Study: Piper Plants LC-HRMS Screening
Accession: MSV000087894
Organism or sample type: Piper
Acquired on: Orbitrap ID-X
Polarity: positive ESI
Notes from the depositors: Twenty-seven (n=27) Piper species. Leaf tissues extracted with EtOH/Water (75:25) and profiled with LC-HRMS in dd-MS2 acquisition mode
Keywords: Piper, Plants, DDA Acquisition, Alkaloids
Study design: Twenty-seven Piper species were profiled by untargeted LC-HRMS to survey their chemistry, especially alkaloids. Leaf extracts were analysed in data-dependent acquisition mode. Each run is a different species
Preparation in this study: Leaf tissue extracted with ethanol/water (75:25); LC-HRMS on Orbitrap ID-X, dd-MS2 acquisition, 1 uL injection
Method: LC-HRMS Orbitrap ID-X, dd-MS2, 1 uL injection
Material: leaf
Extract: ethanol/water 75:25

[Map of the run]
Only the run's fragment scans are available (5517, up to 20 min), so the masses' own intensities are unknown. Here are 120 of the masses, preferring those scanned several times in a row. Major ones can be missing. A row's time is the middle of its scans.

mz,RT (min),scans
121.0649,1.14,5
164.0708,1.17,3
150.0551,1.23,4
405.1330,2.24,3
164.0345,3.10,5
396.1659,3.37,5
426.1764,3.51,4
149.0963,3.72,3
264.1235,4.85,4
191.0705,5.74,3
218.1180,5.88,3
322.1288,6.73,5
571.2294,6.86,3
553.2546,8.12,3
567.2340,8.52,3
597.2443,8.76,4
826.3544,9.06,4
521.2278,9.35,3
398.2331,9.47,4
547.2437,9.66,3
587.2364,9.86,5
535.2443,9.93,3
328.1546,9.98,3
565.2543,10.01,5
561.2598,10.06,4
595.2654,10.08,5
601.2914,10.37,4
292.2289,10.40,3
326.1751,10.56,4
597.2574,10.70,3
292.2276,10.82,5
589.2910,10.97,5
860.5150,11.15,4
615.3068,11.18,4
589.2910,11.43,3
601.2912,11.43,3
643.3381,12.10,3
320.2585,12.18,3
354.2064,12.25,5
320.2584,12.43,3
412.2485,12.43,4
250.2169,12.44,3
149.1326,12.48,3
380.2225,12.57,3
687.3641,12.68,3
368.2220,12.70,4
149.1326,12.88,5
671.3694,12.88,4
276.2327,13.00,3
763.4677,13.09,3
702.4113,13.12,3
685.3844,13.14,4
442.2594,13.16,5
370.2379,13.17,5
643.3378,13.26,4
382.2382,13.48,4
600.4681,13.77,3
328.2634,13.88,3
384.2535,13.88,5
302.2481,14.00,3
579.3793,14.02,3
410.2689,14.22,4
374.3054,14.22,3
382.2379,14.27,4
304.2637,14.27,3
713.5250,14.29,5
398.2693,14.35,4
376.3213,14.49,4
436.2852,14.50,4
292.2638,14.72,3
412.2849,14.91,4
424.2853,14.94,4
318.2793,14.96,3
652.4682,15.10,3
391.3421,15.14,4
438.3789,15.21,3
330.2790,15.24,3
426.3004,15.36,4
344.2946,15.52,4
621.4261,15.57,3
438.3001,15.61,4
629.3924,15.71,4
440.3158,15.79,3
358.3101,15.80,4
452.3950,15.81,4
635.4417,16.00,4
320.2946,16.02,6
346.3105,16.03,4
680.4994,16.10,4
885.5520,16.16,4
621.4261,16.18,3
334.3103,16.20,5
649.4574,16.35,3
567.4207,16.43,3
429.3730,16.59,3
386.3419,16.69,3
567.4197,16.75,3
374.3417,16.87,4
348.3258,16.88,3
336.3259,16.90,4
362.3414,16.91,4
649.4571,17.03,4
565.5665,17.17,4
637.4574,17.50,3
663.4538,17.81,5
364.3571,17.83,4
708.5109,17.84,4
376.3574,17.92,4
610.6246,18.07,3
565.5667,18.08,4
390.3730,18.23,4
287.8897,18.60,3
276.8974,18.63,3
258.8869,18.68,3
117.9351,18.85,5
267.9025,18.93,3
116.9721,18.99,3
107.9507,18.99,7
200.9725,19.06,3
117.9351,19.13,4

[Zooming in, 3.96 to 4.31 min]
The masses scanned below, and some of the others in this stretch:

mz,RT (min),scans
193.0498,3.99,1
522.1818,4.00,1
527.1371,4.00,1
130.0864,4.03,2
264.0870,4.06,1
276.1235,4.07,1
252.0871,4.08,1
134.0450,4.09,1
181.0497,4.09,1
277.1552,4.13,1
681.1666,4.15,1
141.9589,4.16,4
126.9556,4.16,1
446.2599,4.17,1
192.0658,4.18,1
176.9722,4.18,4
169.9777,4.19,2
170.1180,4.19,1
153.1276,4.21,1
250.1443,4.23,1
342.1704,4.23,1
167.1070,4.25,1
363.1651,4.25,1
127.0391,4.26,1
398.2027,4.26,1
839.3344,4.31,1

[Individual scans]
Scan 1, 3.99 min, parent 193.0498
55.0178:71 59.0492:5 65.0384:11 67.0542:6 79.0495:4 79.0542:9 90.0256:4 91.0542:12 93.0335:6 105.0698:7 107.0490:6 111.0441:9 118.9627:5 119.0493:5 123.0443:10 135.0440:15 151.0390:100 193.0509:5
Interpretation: Composition C10H9O4+; not identified further. Estimated probability 1.00.
Peak formulas, by exact mass: 193.0509 = C10H9O4+ precursor; 151.0390 = C8H7O3+; 135.0440 = C8H7O2+; 123.0443 = C7H7O2+; 119.0493 = C8H7O+; 111.0441 = C6H7O2+; 107.0490 = C7H7O+; 105.0698 = C8H9+; 93.0335 = C6H5O+; 91.0542 = C7H7+; 79.0542 = C6H7+; 65.0384 = C5H5+; 55.0178 = C3H3O+

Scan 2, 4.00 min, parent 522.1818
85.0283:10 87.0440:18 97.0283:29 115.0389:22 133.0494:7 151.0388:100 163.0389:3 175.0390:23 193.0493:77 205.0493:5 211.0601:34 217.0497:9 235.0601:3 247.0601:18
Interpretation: Tentative composition C21H32NO14+. Estimated probability 0.87.
Peak formulas, by exact mass: 247.0601 = C13H11O5+; 217.0497 = C12H9O4+; 211.0601 = C10H11O5+; 205.0493 = C11H9O4+; 193.0493 = C10H9O4+; 175.0390 = C10H7O3+; 151.0388 = C8H7O3+; 133.0494 = C5H9O4+; 115.0389 = C5H7O3+; 97.0283 = C5H5O2+; 87.0440 = C4H7O2+; 85.0283 = C4H5O2+

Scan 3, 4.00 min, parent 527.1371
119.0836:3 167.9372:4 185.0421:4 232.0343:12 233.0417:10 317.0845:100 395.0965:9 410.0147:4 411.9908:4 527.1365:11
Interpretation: Likely formula C21H28O14 ([M+Na]+, ion C21H28NaO14+). Estimated probability 0.98.
Peak formulas, by exact mass: 527.1365 = C21H28NaO14+ precursor; 395.0965 = C18H19O10+; 317.0845 = C11H18NaO9+; 233.0417 = C10H10NaO5+; 232.0343 = C10H9NaO5+•

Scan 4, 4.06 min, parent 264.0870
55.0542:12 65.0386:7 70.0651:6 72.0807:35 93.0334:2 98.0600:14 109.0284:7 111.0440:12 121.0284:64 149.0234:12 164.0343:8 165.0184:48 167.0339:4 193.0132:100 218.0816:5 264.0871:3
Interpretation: Likely formula C13H13NO5 ([M+H]+, ion C13H14NO5+). Estimated probability 0.80.
Peak formulas, by exact mass: 264.0871 = C13H14NO5+ precursor; 218.0816 = C12H12NO3+; 193.0132 = C9H5O5+; 165.0184 = C8H5O4+; 164.0343 = C8H6NO3+; 149.0234 = C8H5O3+; 121.0284 = C7H5O2+; 111.0440 = C6H7O2+; 109.0284 = C6H5O2+; 98.0600 = C5H8NO+; 70.0651 = C4H8N+; 65.0386 = C5H5+; 55.0542 = C4H7+

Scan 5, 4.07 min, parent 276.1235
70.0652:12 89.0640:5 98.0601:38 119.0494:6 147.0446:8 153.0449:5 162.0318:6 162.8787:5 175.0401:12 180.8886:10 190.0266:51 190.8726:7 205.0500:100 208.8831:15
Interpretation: Likely formula C15H17NO4 ([M+H]+, ion C15H18NO4+). Estimated probability 0.98.
Peak formulas, by exact mass: 205.0500 = C11H9O4+; 190.0266 = C10H6O4+•; 147.0446 = C9H7O2+; 119.0494 = C8H7O+; 98.0601 = C5H8NO+; 70.0652 = C4H8N+
Possible structures for C15H17NO4 [M+H]+ (probability): COc1cc2c(cc1C=CC(=O)N1CCCC1)OCO2, p=49%; COc1cc(C=CC(=O)N2CCCC2)cc2c1OCO2, p=5%; not listed, p=46%

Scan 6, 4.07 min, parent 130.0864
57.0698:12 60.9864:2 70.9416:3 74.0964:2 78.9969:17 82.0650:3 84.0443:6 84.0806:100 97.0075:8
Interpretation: Likely formula C6H11NO2 ([M+H]+, ion C6H12NO2+). Estimated probability 0.92.
Peak formulas, by exact mass: 84.0806 = C5H10N+; 84.0443 = C4H6NO+; 57.0698 = C4H9+
Possible structures for C6H11NO2 [M+H]+ (probability): Pipecolic acid, O=C(O)C1CCCCN1, p=23%; N-Methyl-L-proline, CN1CCCC1C(=O)O, p=4%; not listed, p=73%

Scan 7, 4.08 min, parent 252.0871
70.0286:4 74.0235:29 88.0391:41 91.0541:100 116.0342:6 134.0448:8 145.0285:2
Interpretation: Putatively Phenylacetylaspartic acid (C12H13NO5, [M+H]+): O=C(O)CC(NC(=O)Cc1ccccc1)C(=O)O.
Peak formulas, by exact mass: 134.0448 = C4H8NO4+ (*NC(CC(=O)O)C(=O)O); 116.0342 = C4H6NO3+; 91.0541 = C7H7+ benzyl/tropylium; 88.0391 = C3H6NO2+; 74.0235 = C2H4NO2+; 70.0286 = C3H4NO+

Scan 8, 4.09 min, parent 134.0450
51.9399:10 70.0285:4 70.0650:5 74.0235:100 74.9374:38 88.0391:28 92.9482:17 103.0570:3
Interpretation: [M+H]+ of C4H7NO4, probably Aspartic acid, NC(CC(=O)O)C(=O)O. Estimated probability 0.90.
Peak formulas, by exact mass: 88.0391 = C3H6NO2+; 74.0235 = C2H4NO2+; 70.0285 = C3H4NO+
Possible structures for C4H7NO4 [M+H]+ (probability): Aspartic acid, NC(CC(=O)O)C(=O)O, p=90%; not listed, p=10%

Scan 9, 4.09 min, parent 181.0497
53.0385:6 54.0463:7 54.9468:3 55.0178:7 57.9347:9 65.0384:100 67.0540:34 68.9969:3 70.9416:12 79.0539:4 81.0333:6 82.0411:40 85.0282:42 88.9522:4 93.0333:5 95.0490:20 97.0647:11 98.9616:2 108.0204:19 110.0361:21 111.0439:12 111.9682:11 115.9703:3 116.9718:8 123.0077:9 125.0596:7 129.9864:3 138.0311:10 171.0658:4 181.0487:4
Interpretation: Composition C9H9O4+; not identified further. Estimated probability 1.00.
Peak formulas, by exact mass: 181.0487 = C9H9O4+ precursor; 125.0596 = C7H9O2+; 111.0439 = C6H7O2+; 110.0361 = C6H6O2+•; 108.0204 = C6H4O2+•; 97.0647 = C6H9O+; 95.0490 = C6H7O+; 93.0333 = C6H5O+; 85.0282 = C4H5O2+; 81.0333 = C5H5O+; 79.0539 = C6H7+; 67.0540 = C5H7+; 65.0384 = C5H5+; 55.0178 = C3H3O+; 53.0385 = C4H5+

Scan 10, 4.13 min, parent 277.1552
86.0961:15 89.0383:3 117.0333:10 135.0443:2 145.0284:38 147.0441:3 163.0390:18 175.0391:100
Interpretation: Likely formula C15H20N2O3 ([M+H]+, ion C15H21N2O3+). Estimated probability 1.00.
Peak formulas, by exact mass: 175.0391 = C10H7O3+; 163.0390 = C9H7O3+; 145.0284 = C9H5O2+; 117.0333 = C8H5O+; 86.0961 = C5H12N+
Possible structures for C15H20N2O3 [M+H]+ (probability): NCCCCCNC(=O)C=Cc1ccc2c(c1)OCO2 (in silico), p=17%; not listed, p=83%

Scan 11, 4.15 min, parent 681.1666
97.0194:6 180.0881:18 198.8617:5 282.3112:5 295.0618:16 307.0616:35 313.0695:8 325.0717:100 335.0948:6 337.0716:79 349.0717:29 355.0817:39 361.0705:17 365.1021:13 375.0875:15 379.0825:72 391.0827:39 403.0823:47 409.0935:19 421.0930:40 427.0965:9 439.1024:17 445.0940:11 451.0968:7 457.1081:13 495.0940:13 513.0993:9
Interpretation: Likely formula C30H32O18 ([M+H]+, ion C30H33O18+). Estimated probability 0.95.
Peak formulas, by exact mass: 439.1024 = C23H19O9+; 421.0930 = C23H17O8+; 379.0825 = C21H15O7+; 375.0875 = C22H15O6+; 365.1021 = C21H17O6+; 361.0705 = C21H13O6+; 355.0817 = C19H15O7+; 349.0717 = C20H13O6+; 337.0716 = C19H13O6+; 325.0717 = C18H13O6+; 313.0695 = C17H13O6+
Possible structures for C30H32O18 [M+H]+ (probability): O=C(O)CC(=O)OCC1OC(c2c(O)c(C3OC(CO)C(O)C(O)C3O)c3oc(-c4ccc(O)cc4)cc(=O)c3c2O)C(O)C(O)C1O (in silico), p=5%; O=C(O)CC(=O)OCC1OC(c2c(O)c(C3OC(CO)C(O)C(O)C3O)c(O)c3c(=O)cc(-c4ccc(O)cc4)oc23)C(O)C(O)C1O (in silico), p=4%; O=C(O)CC(=O)OC1C(CO)OC(c2c(O)c(C3OC(CO)C(O)C(O)C3O)c3oc(-c4ccc(O)cc4)cc(=O)c3c2O)C(O)C1O, p=3%; not listed, p=88%

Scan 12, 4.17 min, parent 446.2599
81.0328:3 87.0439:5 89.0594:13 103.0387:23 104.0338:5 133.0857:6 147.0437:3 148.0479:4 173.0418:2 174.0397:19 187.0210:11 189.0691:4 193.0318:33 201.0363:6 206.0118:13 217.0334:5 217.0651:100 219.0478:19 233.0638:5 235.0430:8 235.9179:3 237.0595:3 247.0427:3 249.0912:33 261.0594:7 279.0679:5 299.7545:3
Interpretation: Fragments with one fitting formula: 174.0397 C6H8NO5+, 133.0857 C6H13O3+, 103.0387 C4H7O3+, 89.0594 C4H9O2+.

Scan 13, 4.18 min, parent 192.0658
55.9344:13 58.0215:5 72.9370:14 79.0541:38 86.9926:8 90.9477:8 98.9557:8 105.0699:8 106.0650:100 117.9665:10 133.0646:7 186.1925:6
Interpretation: Tentative composition C10H10NO3+. Estimated probability 0.87.
Peak formulas, by exact mass: 133.0646 = C9H9O+; 106.0650 = C7H8N+; 105.0699 = C8H9+; 79.0541 = C6H7+

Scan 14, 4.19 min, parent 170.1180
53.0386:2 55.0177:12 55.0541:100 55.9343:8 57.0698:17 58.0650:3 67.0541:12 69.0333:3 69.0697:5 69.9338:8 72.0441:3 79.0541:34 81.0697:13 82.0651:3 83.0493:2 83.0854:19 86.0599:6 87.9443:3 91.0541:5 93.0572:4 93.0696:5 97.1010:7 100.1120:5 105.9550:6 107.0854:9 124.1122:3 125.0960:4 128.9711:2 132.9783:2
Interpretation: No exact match. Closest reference: Azelaic acid, O=C(O)CCCCCCCC(=O)O ([M+H-H2O]+ 171.1016), shifted by -0.9840 (+HN -O). That gives C9H16NO2+. Likely change: O replaced by NH (such as acid to amide). Treat the relationship as a lead only.
Peak formulas, by exact mass: 125.0960 = C8H13O+; 124.1122 = C8H14N+; 107.0854 = C8H11+; 100.1120 = C6H14N+; 97.1010 = C7H13+; 93.0696 = C7H9+; 91.0541 = C7H7+; 86.0599 = C4H8NO+; 83.0854 = C6H11+; 83.0493 = C5H7O+; 82.0651 = C5H8N+; 81.0697 = C6H9+; 79.0541 = C6H7+; 72.0441 = C3H6NO+; 69.0697 = C5H9+; 69.0333 = C4H5O+; 67.0541 = C5H7+; 58.0650 = C3H8N+; 55.0541 = C4H7+; 55.0177 = C3H3O+; 53.0386 = C4H5+

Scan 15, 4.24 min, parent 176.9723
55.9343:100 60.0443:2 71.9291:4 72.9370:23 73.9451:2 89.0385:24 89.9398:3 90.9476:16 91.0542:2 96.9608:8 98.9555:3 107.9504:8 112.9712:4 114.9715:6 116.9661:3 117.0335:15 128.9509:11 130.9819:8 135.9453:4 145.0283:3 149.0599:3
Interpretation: Likely inorganic or metal-containing ion. Estimated probability 0.80.

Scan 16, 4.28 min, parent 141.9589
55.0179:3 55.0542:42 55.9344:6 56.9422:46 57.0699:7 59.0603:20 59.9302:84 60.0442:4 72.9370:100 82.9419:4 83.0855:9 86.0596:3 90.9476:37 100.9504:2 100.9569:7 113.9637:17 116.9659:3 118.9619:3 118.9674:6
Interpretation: Likely inorganic or metal-containing ion. Estimated probability 0.80.

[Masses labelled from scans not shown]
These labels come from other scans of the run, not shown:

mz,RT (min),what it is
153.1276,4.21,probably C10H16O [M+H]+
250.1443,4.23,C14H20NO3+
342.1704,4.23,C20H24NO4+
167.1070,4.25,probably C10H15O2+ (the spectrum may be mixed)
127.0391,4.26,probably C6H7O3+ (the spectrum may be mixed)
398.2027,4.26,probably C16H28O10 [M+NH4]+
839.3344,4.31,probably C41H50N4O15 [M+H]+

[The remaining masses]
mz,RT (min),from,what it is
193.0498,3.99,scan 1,C10H9O4+
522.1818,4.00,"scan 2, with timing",probably [M+NH4]+ of the molecule that gives 527.1371 (C21H28O14)
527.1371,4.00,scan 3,probably C21H28O14 [M+Na]+
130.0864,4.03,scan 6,probably C6H11NO2 [M+H]+
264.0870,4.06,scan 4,probably C13H13NO5 [M+H]+
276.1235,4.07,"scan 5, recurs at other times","probably C15H17NO4 [M+H]+ (perhaps background, or a peak's tail)"
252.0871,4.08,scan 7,"putatively Phenylacetylaspartic acid, C12H13NO5 [M+H]+"
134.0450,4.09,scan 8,"likely Aspartic acid, C4H7NO4 [M+H]+"
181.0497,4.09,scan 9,C9H9O4+
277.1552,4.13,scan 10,probably C15H20N2O3 [M+H]+
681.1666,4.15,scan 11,probably C30H32O18 [M+H]+
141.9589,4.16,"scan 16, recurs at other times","probably an inorganic or metal-containing ion (perhaps background, or a peak's tail)"
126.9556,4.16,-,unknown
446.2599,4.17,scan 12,unknown
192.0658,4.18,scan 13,tentatively C10H10NO3+
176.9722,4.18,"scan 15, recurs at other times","probably an inorganic or metal-containing ion (perhaps background, or a peak's tail)"
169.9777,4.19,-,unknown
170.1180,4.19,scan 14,C9H16NO2+
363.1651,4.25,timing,probably [M+H-H2O]+ of the molecule that gives 398.2027 (C16H28O10)

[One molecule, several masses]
- At 4.00 min, 2 masses probably come from one molecule, C21H28O14: 527.1371 [M+Na]+ and 522.1818 [M+NH4]+.
- At 4.26 min, 2 masses probably come from one molecule, C16H28O10: 398.2027 [M+NH4]+ and 363.1651 [M+H-H2O]+.